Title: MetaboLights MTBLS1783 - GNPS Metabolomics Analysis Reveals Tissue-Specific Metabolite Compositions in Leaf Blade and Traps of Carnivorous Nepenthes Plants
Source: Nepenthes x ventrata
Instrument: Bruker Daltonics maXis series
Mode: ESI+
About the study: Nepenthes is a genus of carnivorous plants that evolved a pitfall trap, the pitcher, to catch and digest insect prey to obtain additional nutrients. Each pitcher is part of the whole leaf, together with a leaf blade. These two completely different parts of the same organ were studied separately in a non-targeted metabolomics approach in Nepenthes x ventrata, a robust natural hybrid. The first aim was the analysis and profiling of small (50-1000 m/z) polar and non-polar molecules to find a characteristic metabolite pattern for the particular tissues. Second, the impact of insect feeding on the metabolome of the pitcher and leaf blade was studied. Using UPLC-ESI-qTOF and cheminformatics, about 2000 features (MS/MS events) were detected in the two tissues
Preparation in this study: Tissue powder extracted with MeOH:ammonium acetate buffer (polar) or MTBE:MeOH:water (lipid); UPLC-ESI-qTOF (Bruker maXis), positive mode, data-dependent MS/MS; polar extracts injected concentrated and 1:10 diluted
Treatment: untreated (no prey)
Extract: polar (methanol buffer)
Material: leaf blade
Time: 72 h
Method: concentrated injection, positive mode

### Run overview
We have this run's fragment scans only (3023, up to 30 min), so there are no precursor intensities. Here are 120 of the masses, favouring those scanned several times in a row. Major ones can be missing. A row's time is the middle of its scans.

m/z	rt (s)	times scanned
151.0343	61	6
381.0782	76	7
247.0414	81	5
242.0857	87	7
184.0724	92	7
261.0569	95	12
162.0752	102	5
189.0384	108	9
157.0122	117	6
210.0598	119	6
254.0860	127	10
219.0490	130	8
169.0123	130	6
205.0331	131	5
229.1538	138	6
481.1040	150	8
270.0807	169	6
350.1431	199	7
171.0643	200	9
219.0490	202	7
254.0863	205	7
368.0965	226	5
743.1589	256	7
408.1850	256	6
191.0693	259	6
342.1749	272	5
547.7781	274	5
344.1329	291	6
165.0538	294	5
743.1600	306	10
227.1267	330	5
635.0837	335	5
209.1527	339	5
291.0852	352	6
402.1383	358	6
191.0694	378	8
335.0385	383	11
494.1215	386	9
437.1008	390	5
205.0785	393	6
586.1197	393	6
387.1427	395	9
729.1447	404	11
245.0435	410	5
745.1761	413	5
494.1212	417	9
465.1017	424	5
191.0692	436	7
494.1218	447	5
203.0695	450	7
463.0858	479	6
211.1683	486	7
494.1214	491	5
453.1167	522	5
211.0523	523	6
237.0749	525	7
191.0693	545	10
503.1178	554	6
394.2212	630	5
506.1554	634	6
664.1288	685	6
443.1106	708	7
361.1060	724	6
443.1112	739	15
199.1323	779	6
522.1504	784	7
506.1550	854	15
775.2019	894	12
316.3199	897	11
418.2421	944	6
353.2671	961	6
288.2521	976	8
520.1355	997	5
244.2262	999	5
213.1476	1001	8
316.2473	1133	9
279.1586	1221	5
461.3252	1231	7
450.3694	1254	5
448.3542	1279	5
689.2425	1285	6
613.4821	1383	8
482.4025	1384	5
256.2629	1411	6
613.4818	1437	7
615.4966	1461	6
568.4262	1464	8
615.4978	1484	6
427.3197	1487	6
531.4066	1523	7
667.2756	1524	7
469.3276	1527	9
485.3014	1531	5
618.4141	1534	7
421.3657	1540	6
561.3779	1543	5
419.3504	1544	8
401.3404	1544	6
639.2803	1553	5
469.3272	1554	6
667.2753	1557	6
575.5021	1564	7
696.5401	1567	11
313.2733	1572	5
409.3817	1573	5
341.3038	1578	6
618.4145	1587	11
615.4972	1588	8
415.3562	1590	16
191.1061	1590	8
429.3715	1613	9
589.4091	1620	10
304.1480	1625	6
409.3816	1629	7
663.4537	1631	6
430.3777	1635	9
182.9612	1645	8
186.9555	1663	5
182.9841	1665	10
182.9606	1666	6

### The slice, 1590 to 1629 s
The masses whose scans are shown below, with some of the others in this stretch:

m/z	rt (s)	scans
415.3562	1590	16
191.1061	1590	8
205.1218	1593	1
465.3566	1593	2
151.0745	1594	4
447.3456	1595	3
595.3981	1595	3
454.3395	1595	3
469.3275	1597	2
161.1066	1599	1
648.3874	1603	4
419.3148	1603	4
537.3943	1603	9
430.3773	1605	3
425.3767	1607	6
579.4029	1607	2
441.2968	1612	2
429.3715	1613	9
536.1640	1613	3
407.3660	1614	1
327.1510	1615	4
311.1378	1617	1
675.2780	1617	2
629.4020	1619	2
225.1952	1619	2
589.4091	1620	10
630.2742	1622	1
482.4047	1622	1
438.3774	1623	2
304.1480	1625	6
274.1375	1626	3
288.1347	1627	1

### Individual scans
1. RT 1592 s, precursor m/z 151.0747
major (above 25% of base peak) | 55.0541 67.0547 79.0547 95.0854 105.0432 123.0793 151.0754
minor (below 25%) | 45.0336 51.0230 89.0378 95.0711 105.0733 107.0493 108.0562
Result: Ion formula C9H11O2+; adduct and structure open. Confidence 1.00.
Fragment ions: 45.0336 = C2H5O+ | 51.0230 = C4H3+ | 55.0541 = C4H7+ loss of C5H4O2 | 67.0547 = C5H7+ loss of C4H4O2 | 79.0547 = C6H7+ loss of C3H4O2 | 89.0378 = C7H5+ loss of C2H6O2 | 95.0854 = C7H11+ loss of C2O2 | 107.0493 = C7H7O+ loss of C2H4O | 108.0562 = C7H8O+• | 123.0793 = C8H11O+ loss of CO | 151.0754 = precursor
Chance of each structure for C9H10O2 [M+H]+: 2-Ethyl-4-(2-furanyl)-2-propenal, CCC(C=O)=Cc1ccco1: 0.28 | 2-(furan-3-ylmethylidene)butanal, CCC(C=O)=Cc1ccoc1: 0.11 | 2-(2-Furanyl)-3-methyl-2-butenal, CC(C)=C(C=O)c1ccco1: 0.04 | none of these: 0.57

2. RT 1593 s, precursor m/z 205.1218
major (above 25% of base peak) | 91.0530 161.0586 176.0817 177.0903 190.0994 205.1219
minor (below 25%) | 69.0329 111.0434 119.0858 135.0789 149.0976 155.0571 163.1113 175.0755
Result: Ion formula C13H17O2+; adduct and structure open.

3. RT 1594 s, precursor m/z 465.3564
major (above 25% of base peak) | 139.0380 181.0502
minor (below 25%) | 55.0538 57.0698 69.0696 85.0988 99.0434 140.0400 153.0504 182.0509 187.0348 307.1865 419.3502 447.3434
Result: Ion formula probably C28H49O5+.

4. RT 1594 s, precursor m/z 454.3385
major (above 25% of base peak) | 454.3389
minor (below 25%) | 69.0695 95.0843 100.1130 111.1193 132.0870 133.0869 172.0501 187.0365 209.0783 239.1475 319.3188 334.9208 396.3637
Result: Low-mass fragments fit 69.0695 C5H9+. No formula scored well. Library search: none.

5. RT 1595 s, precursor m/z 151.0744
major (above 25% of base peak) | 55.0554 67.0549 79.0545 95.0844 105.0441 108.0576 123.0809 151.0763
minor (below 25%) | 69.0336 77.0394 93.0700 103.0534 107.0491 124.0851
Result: Ion formula C9H11O2+; adduct and structure open. Confidence 1.00.
Fragment ions: 67.0549 = C5H7+ loss of C4H4O2 | 69.0336 = C4H5O+ loss of C5H6O | 77.0394 = C6H5+ loss of C3H6O2 | 79.0545 = C6H7+ loss of C3H4O2 | 93.0700 = C7H9+ loss of C2H2O2 | 95.0844 = C7H11+ loss of C2O2 | 103.0534 = C8H7+ loss of CH4O2 | 107.0491 = C7H7O+ loss of C2H4O | 108.0576 = C7H8O+• | 123.0809 = C8H11O+ loss of CO | 151.0763 = precursor
Chance of each structure for C9H10O2 [M+H]+: 2-Ethyl-4-(2-furanyl)-2-propenal, CCC(C=O)=Cc1ccco1: 0.10 | 2-(furan-3-ylmethylidene)butanal, CCC(C=O)=Cc1ccoc1: 0.09 | 2-methyl-3-(3-methylfuran-2-yl)prop-2-enal, CC(C=O)=Cc1occc1C: 0.05 | none of these: 0.76

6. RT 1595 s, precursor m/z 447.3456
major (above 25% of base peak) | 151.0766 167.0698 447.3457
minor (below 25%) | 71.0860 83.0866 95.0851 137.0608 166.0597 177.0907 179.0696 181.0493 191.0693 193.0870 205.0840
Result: Ion formula C28H47O4+; adduct and structure open. Confidence 0.92.
Fragment ions: 71.0860 = C5H11+ | 95.0851 = C7H11+ | 167.0698 = C9H11O3+ | 177.0907 = C11H13O2+ | 179.0696 = C10H11O3+ | 181.0493 = C9H9O4+ | 191.0693 = C11H11O3+ | 447.3457 = precursor
Chance of each structure for C28H46O4 [M+H]+: Cc1c(O)cc2c(c1C(=O)O)OC(C)(CCCC(C)CCCC(C)CCCC(C)C)CC2: 0.29 | CCCCC=CCCCCCCCCCCCCCC1=C(OC)C(=O)C(C)=C(OC)C1=O: 0.08 | 13'-Carboxy-gamma-tocopherol, Cc1c(O)cc2c(c1C)OC(C)(CCCC(C)CCCC(C)CCCC(C)C(=O)O)CC2: 0.07 | Cc1cc(O)cc2c1OC(C)(CCCC(C)CCCC(C)CCC(C)C(C)C(=O)O)CC2: 0.06 | none of these: 0.50

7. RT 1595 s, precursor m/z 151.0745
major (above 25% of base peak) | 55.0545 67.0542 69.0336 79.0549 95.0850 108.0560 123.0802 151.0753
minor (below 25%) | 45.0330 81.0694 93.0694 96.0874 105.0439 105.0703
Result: The ion is best explained as C9H11O2+.
Fragment ions: 45.0330 = C2H5O+ | 55.0545 = C4H7+ loss of C5H4O2 | 67.0542 = C5H7+ loss of C4H4O2 | 69.0336 = C4H5O+ loss of C5H6O | 79.0549 = C6H7+ loss of C3H4O2 | 81.0694 = C6H9+ loss of C3H2O2 | 93.0694 = C7H9+ loss of C2H2O2 | 95.0850 = C7H11+ loss of C2O2 | 105.0703 = C8H9+ loss of CH2O2 | 108.0560 = C7H8O+• | 123.0802 = C8H11O+ loss of CO | 151.0753 = precursor

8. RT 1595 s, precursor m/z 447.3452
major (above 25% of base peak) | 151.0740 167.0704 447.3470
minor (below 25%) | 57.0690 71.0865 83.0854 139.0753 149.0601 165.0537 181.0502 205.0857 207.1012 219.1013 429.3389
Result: Ion formula C28H47O4+; adduct and structure open. Confidence 0.96.
Fragment ions: 57.0690 = C4H9+ | 83.0854 = C6H11+ | 139.0753 = C8H11O2+ | 149.0601 = C9H9O2+ | 151.0740 = C9H11O2+ | 165.0537 = C9H9O3+ | 167.0704 = C9H11O3+ | 205.0857 = C12H13O3+ | 207.1012 = C12H15O3+ | 219.1013 = C13H15O3+ | 447.3470 = precursor

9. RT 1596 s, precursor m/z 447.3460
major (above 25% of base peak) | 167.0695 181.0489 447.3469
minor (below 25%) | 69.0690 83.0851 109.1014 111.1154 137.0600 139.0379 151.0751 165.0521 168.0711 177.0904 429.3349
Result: Ion formula probably C28H47O4+. Confidence 0.88.
Fragment ions: 69.0690 = C5H9+ | 83.0851 = C6H11+ | 109.1014 = C8H13+ | 137.0600 = C8H9O2+ | 139.0379 = C7H7O3+ | 151.0751 = C9H11O2+ | 167.0695 = C9H11O3+ | 177.0904 = C11H13O2+ | 181.0489 = C9H9O4+ | 429.3349 = C28H45O3+ loss of H2O | 447.3469 = precursor

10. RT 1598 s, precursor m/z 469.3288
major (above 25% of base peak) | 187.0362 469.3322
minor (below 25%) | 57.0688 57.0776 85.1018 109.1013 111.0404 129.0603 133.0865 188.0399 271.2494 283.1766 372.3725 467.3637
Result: Ion formula probably C28H46NaO4+. This ion alone may not settle the call. Confidence 0.72.
Fragment ions: 57.0688 = C4H9+ | 85.1018 = C6H13+ | 109.1013 = C8H13+ | 111.0404 = C4H8NaO2+ | 187.0362 = C9H8NaO3+ | 469.3322 = precursor

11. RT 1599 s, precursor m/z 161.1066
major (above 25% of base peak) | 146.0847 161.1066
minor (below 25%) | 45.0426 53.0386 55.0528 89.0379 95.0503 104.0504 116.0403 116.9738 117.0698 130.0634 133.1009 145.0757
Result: Ion formula probably C10H13N2+. A better scan would help confirm this.

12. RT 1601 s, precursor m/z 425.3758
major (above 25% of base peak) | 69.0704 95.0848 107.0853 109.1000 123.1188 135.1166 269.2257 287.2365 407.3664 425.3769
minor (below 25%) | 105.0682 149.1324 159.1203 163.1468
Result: Ion formula C30H49O+; adduct and structure open. Confidence 1.00.
Fragment ions: 69.0704 = C5H9+ | 95.0848 = C7H11+ | 107.0853 = C8H11+ | 109.1000 = C8H13+ | 135.1166 = C10H15+ | 149.1324 = C11H17+ | 163.1468 = C12H19+ | 269.2257 = C20H29+ | 287.2365 = C20H31O+ | 407.3664 = C30H47+ loss of H2O | 425.3769 = precursor

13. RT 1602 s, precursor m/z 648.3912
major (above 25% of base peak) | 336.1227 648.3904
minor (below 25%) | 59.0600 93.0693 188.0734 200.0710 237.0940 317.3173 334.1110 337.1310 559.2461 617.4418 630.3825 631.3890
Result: Neutral losses: H2O to 630.3825. Low-mass fragments fit 93.0693 C7H9+, 59.0600 C2H7N2+. No formula scored well. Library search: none.

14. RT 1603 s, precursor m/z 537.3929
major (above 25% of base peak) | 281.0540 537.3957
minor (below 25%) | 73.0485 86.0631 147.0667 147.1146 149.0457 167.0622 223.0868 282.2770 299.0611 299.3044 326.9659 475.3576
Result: No formula scored well. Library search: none.

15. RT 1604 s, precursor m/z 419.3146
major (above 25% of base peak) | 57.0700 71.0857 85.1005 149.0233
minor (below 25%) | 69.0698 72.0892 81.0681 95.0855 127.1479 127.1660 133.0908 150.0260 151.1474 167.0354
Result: C26H42O4, [M+H]+: Diisononyl phthalate or an isomer (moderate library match). C(CCCCOC(=O)c1ccccc1C(=O)OCCCCCCC(C)C)CC(C)C. Belongs to Benzenoids > Benzene and substituted derivatives.
Fragment ions: 57.0700 = C4H9+ | 71.0857 = C5H11+ | 85.1005 = C6H13+ | 149.0233 = C8H5O3+

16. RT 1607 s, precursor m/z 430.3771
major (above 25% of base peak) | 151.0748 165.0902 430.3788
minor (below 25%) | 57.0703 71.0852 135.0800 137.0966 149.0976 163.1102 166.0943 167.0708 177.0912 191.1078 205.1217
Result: Low-mass fragments fit 137.0966 C9H13O+, 71.0852 C5H11+, 57.0703 C4H9+. No formula scored well. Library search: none.

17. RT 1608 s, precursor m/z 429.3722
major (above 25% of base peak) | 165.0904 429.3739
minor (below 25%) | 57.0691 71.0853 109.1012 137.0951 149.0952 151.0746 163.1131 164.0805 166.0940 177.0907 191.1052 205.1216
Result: Ion formula C29H49O2+; adduct and structure open. Confidence 0.99. Likely class: Prenol lipids.
Fragment ions: 57.0691 = C4H9+ | 71.0853 = C5H11+ | 109.1012 = C8H13+ | 137.0951 = C9H13O+ | 149.0952 = C10H13O+ | 151.0746 = C9H11O2+ | 165.0904 = C10H13O2+ | 177.0907 = C11H13O2+ | 191.1052 = C12H15O2+ | 205.1216 = C13H17O2+ | 429.3739 = precursor
Chance of each structure: Cc1c(C)c2c(c(C)c1O)C=CC(C)(CCCC(C)CCCC(C)CCCC(C)C)O2 as [M+H]+: 0.12 | Tocopherylquinone, CC1=C(C)C(=O)C(CCC(C)(O)CCCC(C)CCCC(C)CCCC(C)C)=C(C)C1=O as [M+H-H2O]+: 0.09 | Cc1c(C)c2c(c(C)c1O)CCC(C)(CCCC(C)CCCC(C)CCCC(C)(C)O)O2 as [M+H-H2O]+: 0.04 | 13-hydroxy-alpha-tocopherol, Cc1c(C)c2c(c(C)c1O)CCC(C)(CCCC(C)CCCC(C)CCCC(C)CO)O2 as [M+H-H2O]+: 0.03 | none of these: 0.72

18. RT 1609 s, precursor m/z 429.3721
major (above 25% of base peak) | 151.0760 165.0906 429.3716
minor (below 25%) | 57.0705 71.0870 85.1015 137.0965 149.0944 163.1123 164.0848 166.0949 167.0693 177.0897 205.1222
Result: Ion formula C29H49O2+; adduct and structure open. Confidence 0.95.
Fragment ions: 57.0705 = C4H9+ | 85.1015 = C6H13+ | 137.0965 = C9H13O+ | 151.0760 = C9H11O2+ | 163.1123 = C11H15O+ | 165.0906 = C10H13O2+ | 177.0897 = C11H13O2+ | 205.1222 = C13H17O2+ | 429.3716 = precursor

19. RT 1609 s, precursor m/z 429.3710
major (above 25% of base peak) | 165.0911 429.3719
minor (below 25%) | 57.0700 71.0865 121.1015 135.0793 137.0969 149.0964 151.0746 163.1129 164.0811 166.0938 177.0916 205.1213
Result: Ion formula C29H49O2+; adduct and structure open. A better scan would help confirm this. Confidence 0.96.
Fragment ions: 57.0700 = C4H9+ | 121.1015 = C9H13+ | 135.0793 = C9H11O+ | 149.0964 = C10H13O+ | 151.0746 = C9H11O2+ | 165.0911 = C10H13O2+ | 177.0916 = C11H13O2+ | 205.1213 = C13H17O2+ | 429.3719 = precursor

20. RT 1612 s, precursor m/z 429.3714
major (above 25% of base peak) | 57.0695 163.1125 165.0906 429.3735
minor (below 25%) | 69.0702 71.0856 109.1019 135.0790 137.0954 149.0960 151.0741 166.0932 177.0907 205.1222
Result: Ion formula C29H49O2+; adduct and structure open. Confidence 0.98. Likely class: Prenol lipids.
Fragment ions: 57.0695 = C4H9+ | 69.0702 = C5H9+ | 71.0856 = C5H11+ | 109.1019 = C8H13+ | 137.0954 = C9H13O+ | 149.0960 = C10H13O+ | 151.0741 = C9H11O2+ | 165.0906 = C10H13O2+ | 177.0907 = C11H13O2+ | 205.1222 = C13H17O2+ | 429.3735 = precursor
Chance of each structure for C29H48O2 [M+H]+: Cc1c(C)c2c(c(C)c1O)CCC(C)(C=CCC(C)CCCC(C)CCCC(C)C)O2: 0.26 | none of these: 0.74

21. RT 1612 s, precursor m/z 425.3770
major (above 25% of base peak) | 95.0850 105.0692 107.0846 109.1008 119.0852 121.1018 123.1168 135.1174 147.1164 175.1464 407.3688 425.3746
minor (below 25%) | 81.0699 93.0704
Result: Ion formula C30H49O+; adduct and structure open. Confidence 0.99.
Fragment ions: 81.0699 = C6H9+ | 93.0704 = C7H9+ | 95.0850 = C7H11+ | 105.0692 = C8H9+ | 107.0846 = C8H11+ | 109.1008 = C8H13+ | 119.0852 = C9H11+ | 121.1018 = C9H13+ | 123.1168 = C9H15+ | 135.1174 = C10H15+ | 147.1164 = C11H15+ | 425.3746 = precursor

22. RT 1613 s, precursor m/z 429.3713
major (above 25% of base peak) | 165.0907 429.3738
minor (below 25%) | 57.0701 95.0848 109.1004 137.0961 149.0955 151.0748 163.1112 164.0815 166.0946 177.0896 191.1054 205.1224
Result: Ion formula C29H49O2+; adduct and structure open. Confidence 0.98. Likely class: Prenol lipids.
Fragment ions: 57.0701 = C4H9+ | 95.0848 = C7H11+ | 109.1004 = C8H13+ | 137.0961 = C9H13O+ | 149.0955 = C10H13O+ | 151.0748 = C9H11O2+ | 163.1112 = C11H15O+ | 165.0907 = C10H13O2+ | 191.1054 = C12H15O2+ | 205.1224 = C13H17O2+ | 429.3738 = precursor
Chance of each structure for C29H48O2 [M+H]+: Cc1c(C)c2c(c(C)c1O)CCC(C)(C=CCC(C)CCCC(C)CCCC(C)C)O2: 0.26 | none of these: 0.74

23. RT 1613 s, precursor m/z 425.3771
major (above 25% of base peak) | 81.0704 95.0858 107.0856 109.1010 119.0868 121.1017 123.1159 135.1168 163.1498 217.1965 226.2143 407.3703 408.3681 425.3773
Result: Ion formula C30H49O+; adduct and structure open. Confidence 1.00. Likely class: Prenol lipids.
Fragment ions: 81.0704 = C6H9+ | 95.0858 = C7H11+ | 107.0856 = C8H11+ | 109.1010 = C8H13+ | 121.1017 = C9H13+ | 123.1159 = C9H15+ | 135.1168 = C10H15+ | 425.3773 = precursor

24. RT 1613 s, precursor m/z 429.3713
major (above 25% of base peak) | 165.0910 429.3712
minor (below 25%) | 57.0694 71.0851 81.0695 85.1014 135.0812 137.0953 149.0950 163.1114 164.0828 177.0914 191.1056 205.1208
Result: Ion formula C29H49O2+; adduct and structure open. Confidence 0.98. Likely class: Prenol lipids.
Fragment ions: 57.0694 = C4H9+ | 71.0851 = C5H11+ | 81.0695 = C6H9+ | 85.1014 = C6H13+ | 137.0953 = C9H13O+ | 149.0950 = C10H13O+ | 163.1114 = C11H15O+ | 165.0910 = C10H13O2+ | 177.0914 = C11H13O2+ | 191.1056 = C12H15O2+ | 205.1208 = C13H17O2+ | 429.3712 = precursor
Chance of each structure for C29H48O2 [M+H]+: Cc1c(C)c2c(c(C)c1O)CCC(C)(C=CCC(C)CCCC(C)CCCC(C)C)O2: 0.26 | none of these: 0.74

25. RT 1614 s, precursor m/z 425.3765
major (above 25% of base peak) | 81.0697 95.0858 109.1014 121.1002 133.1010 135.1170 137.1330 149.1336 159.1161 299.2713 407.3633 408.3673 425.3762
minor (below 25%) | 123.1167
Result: Ion formula C30H49O+; adduct and structure open. Confidence 1.00.
Fragment ions: 81.0697 = C6H9+ | 95.0858 = C7H11+ | 109.1014 = C8H13+ | 121.1002 = C9H13+ | 123.1167 = C9H15+ | 133.1010 = C10H13+ | 135.1170 = C10H15+ | 137.1330 = C10H17+ | 159.1161 = C12H15+ | 299.2713 = C22H35+ | 425.3762 = precursor

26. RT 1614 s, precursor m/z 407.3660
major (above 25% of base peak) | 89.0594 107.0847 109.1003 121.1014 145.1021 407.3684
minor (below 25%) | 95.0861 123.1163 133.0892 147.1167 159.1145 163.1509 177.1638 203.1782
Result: Ion formula probably C30H47+.

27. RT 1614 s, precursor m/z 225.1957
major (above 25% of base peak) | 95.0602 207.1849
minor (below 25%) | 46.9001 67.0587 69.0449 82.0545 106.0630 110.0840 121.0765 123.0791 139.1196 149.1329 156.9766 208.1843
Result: Likely formula C13H24N2O ([M+H]+, ion C13H25N2O+). Confidence 0.84.
Fragment ions: 69.0449 = C3H5N2+ | 95.0602 = C5H7N2+ | 121.0765 = C7H9N2+ | 149.1329 = C11H17+ loss of C2H8N2O | 207.1849 = C13H23N2+ loss of H2O

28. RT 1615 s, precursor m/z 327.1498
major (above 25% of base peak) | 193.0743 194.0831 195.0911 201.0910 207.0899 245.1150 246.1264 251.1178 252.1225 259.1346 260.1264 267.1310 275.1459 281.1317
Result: Probably not a sample metabolite as such: calcium adduct ion, CaC13H27N4OS+. Confidence 0.53.

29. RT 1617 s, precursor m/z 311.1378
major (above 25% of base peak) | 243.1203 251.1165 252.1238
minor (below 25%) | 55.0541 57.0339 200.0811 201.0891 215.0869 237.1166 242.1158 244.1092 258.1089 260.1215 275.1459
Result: [M+H]+ of C18H18N2O3; a weak lead is Orantinib, Cc1[nH]c(C=C2C(O)=Nc3ccccc32)c(C)c1CCC(=O)O or something close to it. Confidence 0.59.
Fragment ions: 55.0541 = C4H7+ | 57.0339 = C3H5O+ | 242.1158 = C15H16NO2+ loss of C3H3NO | 244.1092 = C15H16O3+• | 251.1165 = C16H15N2O+ loss of C2H4O2 | 252.1238 = C16H16N2O+•
Chance of each structure for C18H18N2O3 [M+H]+: Orantinib, Cc1[nH]c(C=C2C(O)=Nc3ccccc32)c(C)c1CCC(=O)O: 0.46 | none of these: 0.54

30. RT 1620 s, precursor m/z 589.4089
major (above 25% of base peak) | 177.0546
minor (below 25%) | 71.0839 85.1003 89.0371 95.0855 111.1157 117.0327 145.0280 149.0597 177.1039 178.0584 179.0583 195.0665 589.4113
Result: Ion formula probably C35H57O7+. Confidence 0.80.
Fragment ions: 145.0280 = C9H5O2+ | 177.0546 = C10H9O3+ | 589.4113 = precursor

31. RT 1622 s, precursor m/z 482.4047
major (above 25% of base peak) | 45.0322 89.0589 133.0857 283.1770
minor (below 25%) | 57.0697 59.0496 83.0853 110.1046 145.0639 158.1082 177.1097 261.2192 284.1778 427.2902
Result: Ion formula probably C25H56NO7+. A better scan would help confirm this.

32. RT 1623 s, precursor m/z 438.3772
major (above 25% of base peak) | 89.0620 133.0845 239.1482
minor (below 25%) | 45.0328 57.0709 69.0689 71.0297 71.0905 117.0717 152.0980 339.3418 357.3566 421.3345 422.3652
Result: Ion formula probably C23H52NO6+.

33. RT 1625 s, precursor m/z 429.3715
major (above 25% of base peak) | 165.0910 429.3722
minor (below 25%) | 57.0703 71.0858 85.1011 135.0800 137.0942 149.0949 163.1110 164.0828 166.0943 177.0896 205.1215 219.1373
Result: Ion formula C29H49O2+; adduct and structure open. Confidence 0.98. Likely class: Prenol lipids.
Fragment ions: 57.0703 = C4H9+ | 71.0858 = C5H11+ | 85.1011 = C6H13+ | 135.0800 = C9H11O+ | 149.0949 = C10H13O+ | 163.1110 = C11H15O+ | 165.0910 = C10H13O2+ | 205.1215 = C13H17O2+ | 219.1373 = C14H19O2+ | 429.3722 = precursor
Chance of each structure for C29H48O2 [M+H]+: Cc1c(C)c2c(c(C)c1O)CCC(C)(C=CCC(C)CCCC(C)CCCC(C)C)O2: 0.26 | none of these: 0.74

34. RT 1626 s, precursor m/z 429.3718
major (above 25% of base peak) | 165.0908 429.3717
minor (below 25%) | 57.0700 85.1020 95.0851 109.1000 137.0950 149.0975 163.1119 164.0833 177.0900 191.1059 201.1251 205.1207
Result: Ion formula C29H49O2+; adduct and structure open. Confidence 0.99. Likely class: Prenol lipids.
Fragment ions: 57.0700 = C4H9+ | 95.0851 = C7H11+ | 109.1000 = C8H13+ | 137.0950 = C9H13O+ | 163.1119 = C11H15O+ | 164.0833 = C10H12O2+• | 165.0908 = C10H13O2+ | 177.0900 = C11H13O2+ | 191.1059 = C12H15O2+ | 429.3717 = precursor
Chance of each structure: Cc1c(C)c2c(c(C)c1O)C=CC(C)(CCCC(C)CCCC(C)CCCC(C)C)O2 as [M+H]+: 0.12 | Tocopherylquinone, CC1=C(C)C(=O)C(CCC(C)(O)CCCC(C)CCCC(C)CCCC(C)C)=C(C)C1=O as [M+H-H2O]+: 0.09 | Cc1c(C)c2c(c(C)c1O)CCC(C)(CCCC(C)CCCC(C)CCCC(C)(C)O)O2 as [M+H-H2O]+: 0.04 | 13-hydroxy-alpha-tocopherol, Cc1c(C)c2c(c(C)c1O)CCC(C)(CCCC(C)CCCC(C)CCCC(C)CO)O2 as [M+H-H2O]+: 0.03 | none of these: 0.72

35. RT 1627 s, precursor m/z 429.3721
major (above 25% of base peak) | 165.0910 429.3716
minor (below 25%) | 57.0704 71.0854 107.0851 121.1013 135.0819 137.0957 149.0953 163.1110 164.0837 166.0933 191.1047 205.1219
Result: Ion formula C29H49O2+; adduct and structure open. Confidence 0.98. Likely class: Prenol lipids.
Fragment ions: 57.0704 = C4H9+ | 71.0854 = C5H11+ | 107.0851 = C8H11+ | 121.1013 = C9H13+ | 137.0957 = C9H13O+ | 149.0953 = C10H13O+ | 163.1110 = C11H15O+ | 165.0910 = C10H13O2+ | 205.1219 = C13H17O2+ | 429.3716 = precursor
Chance of each structure for C29H48O2 [M+H]+: Cc1c(C)c2c(c(C)c1O)CCC(C)(C=CCC(C)CCCC(C)CCCC(C)C)O2: 0.26 | none of these: 0.74

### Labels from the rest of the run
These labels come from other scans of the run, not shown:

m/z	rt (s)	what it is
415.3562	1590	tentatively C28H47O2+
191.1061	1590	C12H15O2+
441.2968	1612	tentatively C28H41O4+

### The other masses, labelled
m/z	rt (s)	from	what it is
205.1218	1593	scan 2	probably C13H17O2+
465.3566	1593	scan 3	tentatively C28H49O5+
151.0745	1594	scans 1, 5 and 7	C9H11O2+
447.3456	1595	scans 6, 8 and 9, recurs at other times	C28H47O4+ (perhaps background, or a peak's tail)
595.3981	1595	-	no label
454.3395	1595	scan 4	no label
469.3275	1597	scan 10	tentatively C28H46NaO4+
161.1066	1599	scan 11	tentatively C10H13N2+
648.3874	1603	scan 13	no label
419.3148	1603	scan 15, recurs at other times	tentatively Diisononyl phthalate or an isomer, C26H42O4 [M+H]+, usually a lab contaminant (perhaps background, or a peak's tail)
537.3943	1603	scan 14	no label
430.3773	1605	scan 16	no label
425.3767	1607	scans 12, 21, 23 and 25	C30H49O+
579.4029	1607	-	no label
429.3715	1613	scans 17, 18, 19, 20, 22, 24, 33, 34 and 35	C29H49O2+
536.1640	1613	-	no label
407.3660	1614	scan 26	tentatively C30H47+
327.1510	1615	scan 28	probably a calcium adduct ion
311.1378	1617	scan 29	tentatively Orantinib or an isomer, C18H18N2O3 [M+H]+
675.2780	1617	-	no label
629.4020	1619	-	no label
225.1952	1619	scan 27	probably C13H24N2O [M+H]+
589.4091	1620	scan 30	tentatively C35H57O7+
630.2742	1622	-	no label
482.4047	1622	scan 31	tentatively C25H56NO7+
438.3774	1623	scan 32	tentatively C23H52NO6+
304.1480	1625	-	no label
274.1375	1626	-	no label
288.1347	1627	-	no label